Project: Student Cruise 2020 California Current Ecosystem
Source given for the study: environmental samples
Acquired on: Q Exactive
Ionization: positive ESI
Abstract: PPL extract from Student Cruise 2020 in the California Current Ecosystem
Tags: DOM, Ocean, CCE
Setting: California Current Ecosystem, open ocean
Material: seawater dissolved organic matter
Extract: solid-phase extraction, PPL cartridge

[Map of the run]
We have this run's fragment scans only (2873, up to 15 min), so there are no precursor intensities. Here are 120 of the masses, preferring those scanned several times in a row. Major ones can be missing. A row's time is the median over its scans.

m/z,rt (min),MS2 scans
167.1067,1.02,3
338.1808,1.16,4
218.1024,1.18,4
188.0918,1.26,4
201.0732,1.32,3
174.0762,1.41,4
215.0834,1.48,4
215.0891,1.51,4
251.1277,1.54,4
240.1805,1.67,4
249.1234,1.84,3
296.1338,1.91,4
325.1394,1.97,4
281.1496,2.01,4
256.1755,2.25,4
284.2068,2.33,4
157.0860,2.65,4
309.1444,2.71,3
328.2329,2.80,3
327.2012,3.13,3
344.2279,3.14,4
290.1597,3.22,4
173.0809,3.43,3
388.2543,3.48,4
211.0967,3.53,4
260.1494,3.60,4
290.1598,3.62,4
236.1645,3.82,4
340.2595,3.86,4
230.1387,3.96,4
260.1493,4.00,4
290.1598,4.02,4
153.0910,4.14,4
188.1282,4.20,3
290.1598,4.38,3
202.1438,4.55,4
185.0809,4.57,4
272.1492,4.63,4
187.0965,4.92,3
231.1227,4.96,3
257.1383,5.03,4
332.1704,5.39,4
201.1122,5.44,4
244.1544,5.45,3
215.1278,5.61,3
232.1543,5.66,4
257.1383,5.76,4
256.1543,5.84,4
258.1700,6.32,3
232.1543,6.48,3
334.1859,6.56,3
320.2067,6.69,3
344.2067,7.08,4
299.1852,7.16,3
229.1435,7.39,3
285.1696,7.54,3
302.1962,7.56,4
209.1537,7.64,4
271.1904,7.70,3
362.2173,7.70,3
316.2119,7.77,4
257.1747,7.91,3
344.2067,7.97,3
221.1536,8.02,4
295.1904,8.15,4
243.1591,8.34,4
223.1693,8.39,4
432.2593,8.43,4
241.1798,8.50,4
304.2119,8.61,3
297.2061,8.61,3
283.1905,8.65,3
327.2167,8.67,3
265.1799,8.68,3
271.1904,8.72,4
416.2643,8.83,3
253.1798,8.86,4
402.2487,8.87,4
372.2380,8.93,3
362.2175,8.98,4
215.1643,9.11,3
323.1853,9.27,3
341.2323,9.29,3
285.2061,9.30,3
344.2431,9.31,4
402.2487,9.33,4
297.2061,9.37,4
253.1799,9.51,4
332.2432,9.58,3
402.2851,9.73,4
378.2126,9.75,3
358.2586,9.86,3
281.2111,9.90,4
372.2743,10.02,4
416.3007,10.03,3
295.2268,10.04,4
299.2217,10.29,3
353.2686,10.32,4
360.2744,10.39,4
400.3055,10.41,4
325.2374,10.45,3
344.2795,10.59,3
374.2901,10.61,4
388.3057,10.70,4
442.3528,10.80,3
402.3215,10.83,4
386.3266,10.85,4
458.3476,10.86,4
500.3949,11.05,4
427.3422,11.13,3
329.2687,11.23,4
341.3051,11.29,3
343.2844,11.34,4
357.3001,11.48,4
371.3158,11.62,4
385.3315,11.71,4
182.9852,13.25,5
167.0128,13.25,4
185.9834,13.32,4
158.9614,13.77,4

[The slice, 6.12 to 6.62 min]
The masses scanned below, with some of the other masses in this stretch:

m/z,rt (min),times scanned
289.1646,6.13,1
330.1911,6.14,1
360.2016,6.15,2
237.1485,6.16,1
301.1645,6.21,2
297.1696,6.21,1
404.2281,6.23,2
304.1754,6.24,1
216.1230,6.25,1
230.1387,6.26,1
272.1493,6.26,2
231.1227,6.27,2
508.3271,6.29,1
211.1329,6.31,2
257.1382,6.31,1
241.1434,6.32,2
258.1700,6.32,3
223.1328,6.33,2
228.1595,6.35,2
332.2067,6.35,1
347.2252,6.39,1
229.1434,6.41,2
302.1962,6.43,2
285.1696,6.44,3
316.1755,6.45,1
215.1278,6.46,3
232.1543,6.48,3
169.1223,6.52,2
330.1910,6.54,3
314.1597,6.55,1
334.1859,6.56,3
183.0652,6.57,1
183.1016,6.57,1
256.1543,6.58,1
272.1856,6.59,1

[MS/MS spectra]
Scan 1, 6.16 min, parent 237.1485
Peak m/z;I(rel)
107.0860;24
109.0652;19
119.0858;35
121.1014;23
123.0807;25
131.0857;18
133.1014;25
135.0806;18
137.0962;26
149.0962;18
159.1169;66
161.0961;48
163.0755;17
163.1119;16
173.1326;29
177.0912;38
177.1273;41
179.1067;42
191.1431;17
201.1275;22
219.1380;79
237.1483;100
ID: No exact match. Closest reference: parthenolide, C=C1C(=O)OC2C1CCC(C)=CCCC1(C)OC21 ([M+H]+ 249.1485), shifted by -12.0000 (-C). Formula C14H20O3, [M+H]+. The formula is firmer than the structure.
Peak assignments:
  237.1483: C14H21O3+ (precursor)
  219.1380: C14H19O2+
  201.1275: C14H17O+
  191.1431: C13H19O+
  179.1067: C11H15O2+
  177.1273: C12H17O+
  177.0912: C11H13O2+
  173.1326: C13H17+
  163.1119: C11H15O+
  163.0755: C10H11O2+
  161.0961: C11H13O+
  159.1169: C12H15+
  149.0962: C10H13O+
  131.0857: C10H11+
  119.0858: C9H11+
  109.0652: C7H9O+
  107.0860: C8H11+

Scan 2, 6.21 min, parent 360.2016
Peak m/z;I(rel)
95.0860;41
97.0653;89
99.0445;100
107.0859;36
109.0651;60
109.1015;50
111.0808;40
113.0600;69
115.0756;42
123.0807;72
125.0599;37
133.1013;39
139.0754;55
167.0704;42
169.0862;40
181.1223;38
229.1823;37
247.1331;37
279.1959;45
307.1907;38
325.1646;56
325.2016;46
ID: The ion is C17H30NO7+.
Peak assignments:
  325.1646: C17H25O6+
  247.1331: C15H19O3+
  229.1823: C16H23N+•
  181.1223: C11H17O2+
  169.0862: C9H13O3+
  167.0704: C9H11O3+
  139.0754: C8H11O2+
  125.0599: C7H9O2+
  115.0756: C6H11O2+
  113.0600: C6H9O2+
  111.0808: C7H11O+
  109.1015: C8H13+
  109.0651: C7H9O+
  107.0859: C8H11+
  99.0445: C5H7O2+
  97.0653: C6H9O+
  95.0860: C7H11+

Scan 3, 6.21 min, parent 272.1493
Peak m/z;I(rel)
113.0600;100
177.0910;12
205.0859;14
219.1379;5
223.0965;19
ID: Likely formula C13H18O5 ([M+NH4]+, ion C13H22NO5+).
Peak assignments:
  223.0965: C12H15O4+
  205.0859: C12H13O3+
  177.0910: C11H13O2+
  113.0600: C6H9O2+

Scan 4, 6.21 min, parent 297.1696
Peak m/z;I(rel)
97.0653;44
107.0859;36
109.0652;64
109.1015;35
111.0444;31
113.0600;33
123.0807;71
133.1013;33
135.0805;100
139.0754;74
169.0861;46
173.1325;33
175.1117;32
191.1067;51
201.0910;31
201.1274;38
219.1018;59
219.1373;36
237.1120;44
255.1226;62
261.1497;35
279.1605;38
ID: The ion is C16H25O5+.
Peak assignments:
  279.1605: C16H23O4+
  261.1497: C16H21O3+
  255.1226: C13H19O5+
  237.1120: C13H17O4+
  219.1018: C13H15O3+
  201.1274: C14H17O+
  201.0910: C13H13O2+
  191.1067: C12H15O2+
  175.1117: C12H15O+
  173.1325: C13H17+
  169.0861: C9H13O3+
  139.0754: C8H11O2+
  113.0600: C6H9O2+
  111.0444: C6H7O2+
  109.1015: C8H13+
  109.0652: C7H9O+
  107.0859: C8H11+
  97.0653: C6H9O+

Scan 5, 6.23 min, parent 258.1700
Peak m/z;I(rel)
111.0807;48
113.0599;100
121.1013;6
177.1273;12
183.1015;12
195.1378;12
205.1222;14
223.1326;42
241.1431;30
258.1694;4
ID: Likely formula C13H20O4 ([M+NH4]+, ion C13H24NO4+).
Peak assignments:
  258.1694: C13H24NO4+ (precursor)
  223.1326: C13H19O3+
  205.1222: C13H17O2+
  195.1378: C12H19O2+
  183.1015: C10H15O3+
  177.1273: C12H17O+
  113.0599: C6H9O2+
  111.0807: C7H11O+

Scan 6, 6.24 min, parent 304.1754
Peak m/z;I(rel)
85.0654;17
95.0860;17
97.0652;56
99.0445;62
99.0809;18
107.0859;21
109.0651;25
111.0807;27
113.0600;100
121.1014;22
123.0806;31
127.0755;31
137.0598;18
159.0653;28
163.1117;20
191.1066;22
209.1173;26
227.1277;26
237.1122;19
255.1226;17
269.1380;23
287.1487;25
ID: Likely formula C14H22O6 ([M+NH4]+, ion C14H26NO6+).
Peak assignments:
  255.1226: C13H19O5+
  237.1122: C13H17O4+
  227.1277: C12H19O4+
  209.1173: C12H17O3+
  191.1066: C12H15O2+
  163.1117: C11H15O+
  159.0653: C7H11O4+
  137.0598: C8H9O2+
  127.0755: C7H11O2+
  113.0600: C6H9O2+
  111.0807: C7H11O+
  109.0651: C7H9O+
  107.0859: C8H11+
  99.0809: C6H11O+
  99.0445: C5H7O2+
  97.0652: C6H9O+
  95.0860: C7H11+
  85.0654: C5H9O+

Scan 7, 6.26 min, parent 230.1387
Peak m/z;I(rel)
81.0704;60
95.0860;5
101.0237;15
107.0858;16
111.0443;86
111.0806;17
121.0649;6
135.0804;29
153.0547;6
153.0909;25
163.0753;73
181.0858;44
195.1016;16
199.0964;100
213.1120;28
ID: Likely formula C11H16O4 ([M+NH4]+, ion C11H20NO4+).
Peak assignments:
  213.1120: C11H17O4+
  199.0964: C10H15O4+
  195.1016: C11H15O3+
  181.0858: C10H13O3+
  163.0753: C10H11O2+
  153.0909: C9H13O2+
  153.0547: C8H9O3+
  121.0649: C8H9O+
  111.0806: C7H11O+
  111.0443: C6H7O2+
  107.0858: C8H11+
  101.0237: C4H5O3+
  95.0860: C7H11+
  81.0704: C6H9+

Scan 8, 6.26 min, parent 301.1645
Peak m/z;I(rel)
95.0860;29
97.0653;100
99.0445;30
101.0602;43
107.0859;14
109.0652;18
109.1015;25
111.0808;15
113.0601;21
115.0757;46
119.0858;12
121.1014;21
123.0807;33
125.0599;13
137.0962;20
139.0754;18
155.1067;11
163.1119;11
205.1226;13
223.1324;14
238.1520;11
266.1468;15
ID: The ion is C15H25O6+.
Peak assignments:
  205.1226: C13H17O2+
  163.1119: C11H15O+
  155.1067: C9H15O2+
  139.0754: C8H11O2+
  125.0599: C7H9O2+
  119.0858: C9H11+
  115.0757: C6H11O2+
  113.0601: C6H9O2+
  111.0808: C7H11O+
  109.1015: C8H13+
  109.0652: C7H9O+
  107.0859: C8H11+
  101.0602: C5H9O2+
  99.0445: C5H7O2+
  97.0653: C6H9O+
  95.0860: C7H11+

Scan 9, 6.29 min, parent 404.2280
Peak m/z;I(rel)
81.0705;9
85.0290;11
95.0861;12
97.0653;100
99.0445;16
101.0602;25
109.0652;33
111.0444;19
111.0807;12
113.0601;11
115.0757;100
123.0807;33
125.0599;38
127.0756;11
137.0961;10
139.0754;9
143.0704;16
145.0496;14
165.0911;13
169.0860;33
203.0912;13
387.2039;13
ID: Likely formula C19H30O8 ([M+NH4]+, ion C19H34NO8+).
Peak assignments:
  203.0912: C9H15O5+
  169.0860: C9H13O3+
  165.0911: C10H13O2+
  145.0496: C6H9O4+
  143.0704: C7H11O3+
  139.0754: C8H11O2+
  127.0756: C7H11O2+
  125.0599: C7H9O2+
  115.0757: C6H11O2+
  113.0601: C6H9O2+
  111.0807: C7H11O+
  111.0444: C6H7O2+
  109.0652: C7H9O+
  101.0602: C5H9O2+
  99.0445: C5H7O2+
  97.0653: C6H9O+
  95.0861: C7H11+
  85.0290: C4H5O2+
  81.0705: C6H9+

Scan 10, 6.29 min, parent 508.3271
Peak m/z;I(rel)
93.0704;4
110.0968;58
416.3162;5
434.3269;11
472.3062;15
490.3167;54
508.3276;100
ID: The ion is C28H46NO7+.
Peak assignments:
  508.3276: C28H46NO7+ (precursor)
  490.3167: C28H44NO6+
  472.3062: C28H42NO5+
  434.3269: C26H44NO4+
  416.3162: C26H42NO3+
  110.0968: C7H12N+
  93.0704: C7H9+

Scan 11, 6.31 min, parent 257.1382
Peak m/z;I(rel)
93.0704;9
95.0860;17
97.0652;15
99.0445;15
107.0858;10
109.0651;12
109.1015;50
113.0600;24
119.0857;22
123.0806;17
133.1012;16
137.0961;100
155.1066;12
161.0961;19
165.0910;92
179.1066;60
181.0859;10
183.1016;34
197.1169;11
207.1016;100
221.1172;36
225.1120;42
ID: Likely formula C13H20O5 ([M+H]+, ion C13H21O5+).
Peak assignments:
  225.1120: C12H17O4+
  221.1172: C13H17O3+
  207.1016: C12H15O3+
  197.1169: C11H17O3+
  183.1016: C10H15O3+
  181.0859: C10H13O3+
  179.1066: C11H15O2+
  165.0910: C10H13O2+
  161.0961: C11H13O+
  155.1066: C9H15O2+
  119.0857: C9H11+
  113.0600: C6H9O2+
  109.1015: C8H13+
  109.0651: C7H9O+
  107.0858: C8H11+
  99.0445: C5H7O2+
  97.0652: C6H9O+
  95.0860: C7H11+
  93.0704: C7H9+

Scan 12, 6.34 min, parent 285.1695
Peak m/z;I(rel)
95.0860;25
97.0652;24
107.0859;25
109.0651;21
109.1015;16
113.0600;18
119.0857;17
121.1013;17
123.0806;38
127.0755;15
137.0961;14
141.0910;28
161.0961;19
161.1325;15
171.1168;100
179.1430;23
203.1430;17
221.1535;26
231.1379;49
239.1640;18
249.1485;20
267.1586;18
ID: Likely formula C15H24O5 ([M+H]+, ion C15H25O5+).
Peak assignments:
  249.1485: C15H21O3+
  239.1640: C14H23O3+
  231.1379: C15H19O2+
  221.1535: C14H21O2+
  203.1430: C14H19O+
  179.1430: C12H19O+
  171.1168: C13H15+
  161.1325: C12H17+
  141.0910: C8H13O2+
  127.0755: C7H11O2+
  119.0857: C9H11+
  113.0600: C6H9O2+
  109.1015: C8H13+
  109.0651: C7H9O+
  107.0859: C8H11+
  97.0652: C6H9O+
  95.0860: C7H11+

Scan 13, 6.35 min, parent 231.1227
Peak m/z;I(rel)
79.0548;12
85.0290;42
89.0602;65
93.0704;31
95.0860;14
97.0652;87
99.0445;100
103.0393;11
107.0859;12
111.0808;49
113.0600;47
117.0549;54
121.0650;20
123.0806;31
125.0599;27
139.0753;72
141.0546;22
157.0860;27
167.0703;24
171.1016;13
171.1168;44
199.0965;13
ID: Likely formula C11H18O5 ([M+H]+, ion C11H19O5+).
Peak assignments:
  199.0965: C10H15O4+
  171.1016: C9H15O3+
  167.0703: C9H11O3+
  157.0860: C8H13O3+
  141.0546: C7H9O3+
  139.0753: C8H11O2+
  125.0599: C7H9O2+
  121.0650: C8H9O+
  117.0549: C5H9O3+
  113.0600: C6H9O2+
  111.0808: C7H11O+
  107.0859: C8H11+
  103.0393: C4H7O3+
  99.0445: C5H7O2+
  97.0652: C6H9O+
  95.0860: C7H11+
  93.0704: C7H9+
  89.0602: C4H9O2+
  85.0290: C4H5O2+
  79.0548: C6H7+

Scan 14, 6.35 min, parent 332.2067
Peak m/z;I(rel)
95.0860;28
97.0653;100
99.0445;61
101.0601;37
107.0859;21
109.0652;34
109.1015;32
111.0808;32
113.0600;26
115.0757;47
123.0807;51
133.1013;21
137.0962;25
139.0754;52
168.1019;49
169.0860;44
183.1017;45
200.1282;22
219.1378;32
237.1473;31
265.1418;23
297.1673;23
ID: The ion is C16H30NO6+.
Peak assignments:
  219.1378: C14H19O2+
  200.1282: C10H18NO3+
  183.1017: C10H15O3+
  169.0860: C9H13O3+
  168.1019: C9H14NO2+
  139.0754: C8H11O2+
  115.0757: C6H11O2+
  113.0600: C6H9O2+
  111.0808: C7H11O+
  109.1015: C8H13+
  109.0652: C7H9O+
  107.0859: C8H11+
  101.0601: C5H9O2+
  99.0445: C5H7O2+
  97.0653: C6H9O+
  95.0860: C7H11+

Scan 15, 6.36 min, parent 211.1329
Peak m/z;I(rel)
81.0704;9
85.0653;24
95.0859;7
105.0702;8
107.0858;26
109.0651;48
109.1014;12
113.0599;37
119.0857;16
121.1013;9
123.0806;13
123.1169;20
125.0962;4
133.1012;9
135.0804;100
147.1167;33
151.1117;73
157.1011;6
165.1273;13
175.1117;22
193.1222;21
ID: Likely formula C12H18O3 ([M+H]+, ion C12H19O3+).
Peak assignments:
  193.1222: C12H17O2+
  175.1117: C12H15O+
  165.1273: C11H17O+
  157.1011: C12H13+
  151.1117: C10H15O+
  147.1167: C11H15+
  119.0857: C9H11+
  113.0599: C6H9O2+
  109.1014: C8H13+
  109.0651: C7H9O+
  107.0858: C8H11+
  105.0702: C8H9+
  95.0859: C7H11+
  85.0653: C5H9O+
  81.0704: C6H9+

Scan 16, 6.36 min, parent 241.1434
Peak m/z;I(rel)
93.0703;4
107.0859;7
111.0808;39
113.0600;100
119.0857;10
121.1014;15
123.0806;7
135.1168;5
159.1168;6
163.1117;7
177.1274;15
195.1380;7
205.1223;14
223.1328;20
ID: The ion is C13H21O4+.
Peak assignments:
  223.1328: C13H19O3+
  205.1223: C13H17O2+
  195.1380: C12H19O2+
  177.1274: C12H17O+
  163.1117: C11H15O+
  159.1168: C12H15+
  119.0857: C9H11+
  113.0600: C6H9O2+
  111.0808: C7H11O+
  107.0859: C8H11+
  93.0703: C7H9+

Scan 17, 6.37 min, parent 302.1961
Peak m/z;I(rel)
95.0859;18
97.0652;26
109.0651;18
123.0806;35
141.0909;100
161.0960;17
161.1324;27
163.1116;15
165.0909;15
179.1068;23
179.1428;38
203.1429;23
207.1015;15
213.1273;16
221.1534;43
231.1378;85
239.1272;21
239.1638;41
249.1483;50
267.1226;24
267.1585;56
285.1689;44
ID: Appears at about the same time as scan 12, and together they fit one molecule, C15H24O5, as [M+H]+ there and [M+NH4]+ here. So this ion is probably C15H28NO5+.
Peak assignments:
  249.1483: C15H21O3+
  231.1378: C15H19O2+
  221.1534: C14H21O2+
  213.1273: C15H17O+
  207.1015: C12H15O3+
  203.1429: C14H19O+
  179.1428: C12H19O+
  165.0909: C10H13O2+
  163.1116: C11H15O+
  161.1324: C12H17+
  161.0960: C11H13O+
  141.0909: C8H13O2+
  109.0651: C7H9O+
  97.0652: C6H9O+
  95.0859: C7H11+
Possible structures for C15H24O5 [M+NH4]+ (probability):
  Dihydroartemisinin, CC1CCC2C(C)C(O)OC3OC4(C)CCC1C32OO4, p=14%
  none of these, p=86%

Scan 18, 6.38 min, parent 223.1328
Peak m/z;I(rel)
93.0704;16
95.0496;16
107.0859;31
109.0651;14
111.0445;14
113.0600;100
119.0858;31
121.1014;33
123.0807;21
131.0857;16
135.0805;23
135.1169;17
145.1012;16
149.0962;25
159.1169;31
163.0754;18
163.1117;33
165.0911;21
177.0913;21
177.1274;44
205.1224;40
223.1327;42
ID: The ion is C13H19O3+.
Peak assignments:
  223.1327: C13H19O3+ (precursor)
  205.1224: C13H17O2+
  177.1274: C12H17O+
  177.0913: C11H13O2+
  165.0911: C10H13O2+
  163.1117: C11H15O+
  163.0754: C10H11O2+
  159.1169: C12H15+
  149.0962: C10H13O+
  145.1012: C11H13+
  131.0857: C10H11+
  119.0858: C9H11+
  113.0600: C6H9O2+
  111.0445: C6H7O2+
  109.0651: C7H9O+
  107.0859: C8H11+
  95.0496: C6H7O+
  93.0704: C7H9+

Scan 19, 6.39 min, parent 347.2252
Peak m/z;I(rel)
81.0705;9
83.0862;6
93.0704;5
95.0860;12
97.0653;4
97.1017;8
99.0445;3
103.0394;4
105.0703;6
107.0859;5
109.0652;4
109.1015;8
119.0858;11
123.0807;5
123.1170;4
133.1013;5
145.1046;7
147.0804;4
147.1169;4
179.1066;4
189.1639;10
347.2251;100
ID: Formula only (level 4): C18H34O4S, [M+H]+.
Peak assignments:
  347.2251: C18H35O4S+ (precursor)
  189.1639: C14H21+
  179.1066: C11H15O2+
  147.1169: C11H15+
  147.0804: C10H11O+
  145.1046: C8H17S+
  119.0858: C9H11+
  109.1015: C8H13+
  109.0652: C7H9O+
  107.0859: C8H11+
  105.0703: C8H9+
  103.0394: C4H7O3+
  99.0445: C5H7O2+
  97.1017: C7H13+
  97.0653: C6H9O+
  95.0860: C7H11+
  93.0704: C7H9+
  83.0862: C6H11+
  81.0705: C6H9+

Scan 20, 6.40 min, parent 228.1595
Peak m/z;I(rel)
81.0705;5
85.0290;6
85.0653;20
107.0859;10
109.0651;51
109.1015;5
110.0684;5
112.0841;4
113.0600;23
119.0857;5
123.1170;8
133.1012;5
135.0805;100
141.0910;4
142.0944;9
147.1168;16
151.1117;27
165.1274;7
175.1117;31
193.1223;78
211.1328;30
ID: Likely formula C12H18O3 ([M+NH4]+, ion C12H22NO3+).
Peak assignments:
  211.1328: C12H19O3+
  193.1223: C12H17O2+
  175.1117: C12H15O+
  165.1274: C11H17O+
  151.1117: C10H15O+
  147.1168: C11H15+
  141.0910: C8H13O2+
  119.0857: C9H11+
  113.0600: C6H9O2+
  109.1015: C8H13+
  109.0651: C7H9O+
  107.0859: C8H11+
  85.0653: C5H9O+
  85.0290: C4H5O2+
  81.0705: C6H9+

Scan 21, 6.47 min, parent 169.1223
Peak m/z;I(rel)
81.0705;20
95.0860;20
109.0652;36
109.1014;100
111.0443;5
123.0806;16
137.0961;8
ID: The ion is C10H17O2+.
Peak assignments:
  111.0443: C6H7O2+
  109.1014: C8H13+
  109.0652: C7H9O+
  95.0860: C7H11+
  81.0705: C6H9+

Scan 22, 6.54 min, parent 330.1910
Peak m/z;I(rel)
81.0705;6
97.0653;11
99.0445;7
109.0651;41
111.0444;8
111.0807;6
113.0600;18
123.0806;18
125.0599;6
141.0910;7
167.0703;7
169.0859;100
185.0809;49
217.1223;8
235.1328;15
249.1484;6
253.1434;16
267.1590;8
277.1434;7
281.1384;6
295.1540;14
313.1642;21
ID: Likely formula C16H24O6 ([M+NH4]+, ion C16H28NO6+).
Peak assignments:
  295.1540: C16H23O5+
  281.1384: C15H21O5+
  277.1434: C16H21O4+
  267.1590: C15H23O4+
  253.1434: C14H21O4+
  249.1484: C15H21O3+
  235.1328: C14H19O3+
  217.1223: C14H17O2+
  185.0809: C9H13O4+
  169.0859: C9H13O3+
  167.0703: C9H11O3+
  141.0910: C8H13O2+
  125.0599: C7H9O2+
  113.0600: C6H9O2+
  111.0807: C7H11O+
  111.0444: C6H7O2+
  109.0651: C7H9O+
  99.0445: C5H7O2+
  97.0653: C6H9O+
  81.0705: C6H9+

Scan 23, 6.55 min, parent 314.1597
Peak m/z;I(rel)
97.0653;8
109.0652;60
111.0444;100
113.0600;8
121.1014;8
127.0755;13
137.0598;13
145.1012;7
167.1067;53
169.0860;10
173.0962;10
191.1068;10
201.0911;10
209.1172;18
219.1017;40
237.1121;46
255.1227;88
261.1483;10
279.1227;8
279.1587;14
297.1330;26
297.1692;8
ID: Likely formula C15H20O6 ([M+NH4]+, ion C15H24NO6+).
Peak assignments:
  279.1227: C15H19O5+
  255.1227: C13H19O5+
  237.1121: C13H17O4+
  219.1017: C13H15O3+
  209.1172: C12H17O3+
  201.0911: C13H13O2+
  191.1068: C12H15O2+
  173.0962: C12H13O+
  169.0860: C9H13O3+
  167.1067: C10H15O2+
  145.1012: C11H13+
  137.0598: C8H9O2+
  127.0755: C7H11O2+
  113.0600: C6H9O2+
  111.0444: C6H7O2+
  109.0652: C7H9O+
  97.0653: C6H9O+

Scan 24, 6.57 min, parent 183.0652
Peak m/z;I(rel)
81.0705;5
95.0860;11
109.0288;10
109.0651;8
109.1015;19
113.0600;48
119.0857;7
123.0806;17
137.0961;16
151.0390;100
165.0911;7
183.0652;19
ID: Likely formula C9H10O4 ([M+H]+, ion C9H11O4+).
Peak assignments:
  183.0652: C9H11O4+ (precursor)
  151.0390: C8H7O3+
  113.0600: C6H9O2+
  109.0651: C7H9O+
  109.0288: C6H5O2+
  95.0860: C7H11+
  81.0705: C6H9+

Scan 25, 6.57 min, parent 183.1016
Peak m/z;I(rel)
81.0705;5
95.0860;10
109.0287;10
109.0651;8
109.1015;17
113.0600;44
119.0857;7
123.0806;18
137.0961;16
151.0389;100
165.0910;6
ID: Likely formula C10H14O3 ([M+H]+, ion C10H15O3+).
Peak assignments:
  165.0910: C10H13O2+
  119.0857: C9H11+
  113.0600: C6H9O2+
  109.1015: C8H13+
  109.0651: C7H9O+
  109.0287: C6H5O2+
  95.0860: C7H11+
  81.0705: C6H9+

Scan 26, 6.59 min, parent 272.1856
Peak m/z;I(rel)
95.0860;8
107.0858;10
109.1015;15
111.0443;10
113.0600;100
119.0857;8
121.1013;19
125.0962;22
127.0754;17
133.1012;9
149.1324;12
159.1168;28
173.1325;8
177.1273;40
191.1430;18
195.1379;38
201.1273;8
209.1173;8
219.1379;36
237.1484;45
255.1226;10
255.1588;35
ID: Likely formula C14H22O4 ([M+NH4]+, ion C14H26NO4+).
Peak assignments:
  237.1484: C14H21O3+
  219.1379: C14H19O2+
  209.1173: C12H17O3+
  201.1273: C14H17O+
  195.1379: C12H19O2+
  191.1430: C13H19O+
  177.1273: C12H17O+
  173.1325: C13H17+
  159.1168: C12H15+
  149.1324: C11H17+
  127.0754: C7H11O2+
  119.0857: C9H11+
  113.0600: C6H9O2+
  111.0443: C6H7O2+
  109.1015: C8H13+
  107.0858: C8H11+
  95.0860: C7H11+

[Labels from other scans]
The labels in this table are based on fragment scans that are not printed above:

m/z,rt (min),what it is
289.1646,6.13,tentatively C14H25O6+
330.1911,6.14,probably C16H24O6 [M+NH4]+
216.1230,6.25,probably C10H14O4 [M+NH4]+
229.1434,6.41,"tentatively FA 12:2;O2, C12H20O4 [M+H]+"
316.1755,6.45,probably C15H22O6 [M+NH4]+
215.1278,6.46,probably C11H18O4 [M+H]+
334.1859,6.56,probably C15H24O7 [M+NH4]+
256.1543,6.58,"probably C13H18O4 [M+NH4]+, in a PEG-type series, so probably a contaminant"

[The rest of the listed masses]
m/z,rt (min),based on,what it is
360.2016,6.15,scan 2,C17H30NO7+
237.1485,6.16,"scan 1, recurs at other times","probably C14H20O3 [M+H]+ (perhaps background, or a peak's tail)"
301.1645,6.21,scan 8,C15H25O6+
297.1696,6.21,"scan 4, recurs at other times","C16H25O5+ (perhaps background, or a peak's tail)"
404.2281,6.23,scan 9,probably C19H30O8 [M+NH4]+
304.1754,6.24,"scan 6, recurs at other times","probably C14H22O6 [M+NH4]+ (perhaps background, or a peak's tail)"
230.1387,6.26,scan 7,probably C11H16O4 [M+NH4]+
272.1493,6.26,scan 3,probably C13H18O5 [M+NH4]+
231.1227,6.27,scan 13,probably C11H18O5 [M+H]+
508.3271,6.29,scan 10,C28H46NO7+
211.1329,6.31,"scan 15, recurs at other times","probably C12H18O3 [M+H]+ (perhaps background, or a peak's tail)"
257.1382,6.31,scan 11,probably C13H20O5 [M+H]+
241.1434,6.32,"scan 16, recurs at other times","C13H21O4+ (perhaps background, or a peak's tail)"
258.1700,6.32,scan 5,probably C13H20O4 [M+NH4]+
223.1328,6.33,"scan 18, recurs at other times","C13H19O3+ (perhaps background, or a peak's tail)"
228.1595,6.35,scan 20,"probably C12H18O3 [M+NH4]+, in a PEG-type series, so probably a contaminant"
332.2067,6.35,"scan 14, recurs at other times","C16H30NO6+ (perhaps background, or a peak's tail)"
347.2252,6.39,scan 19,probably C18H34O4S [M+H]+
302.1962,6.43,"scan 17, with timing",probably [M+NH4]+ of the molecule that gives 285.1696 (C15H24O5)
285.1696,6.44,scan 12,probably C15H24O5 [M+H]+
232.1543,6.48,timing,probably [M+NH4]+ of the molecule that gives 215.1278 (C11H18O4)
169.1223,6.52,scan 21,C10H17O2+
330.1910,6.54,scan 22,probably C16H24O6 [M+NH4]+
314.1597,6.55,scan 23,probably C15H20O6 [M+NH4]+
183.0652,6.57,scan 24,probably C9H10O4 [M+H]+
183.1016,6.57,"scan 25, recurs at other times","probably C10H14O3 [M+H]+ (perhaps background, or a peak's tail)"
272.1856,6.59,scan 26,"probably C14H22O4 [M+NH4]+, in a PEG-type series, so probably a contaminant"

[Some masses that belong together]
- At 6.44 min, 2 masses probably come from one molecule, C15H24O5: 285.1696 [M+H]+ and 302.1962 [M+NH4]+.
- At 6.46 min, 2 masses probably come from one molecule, C11H18O4: 215.1278 [M+H]+ and 232.1543 [M+NH4]+.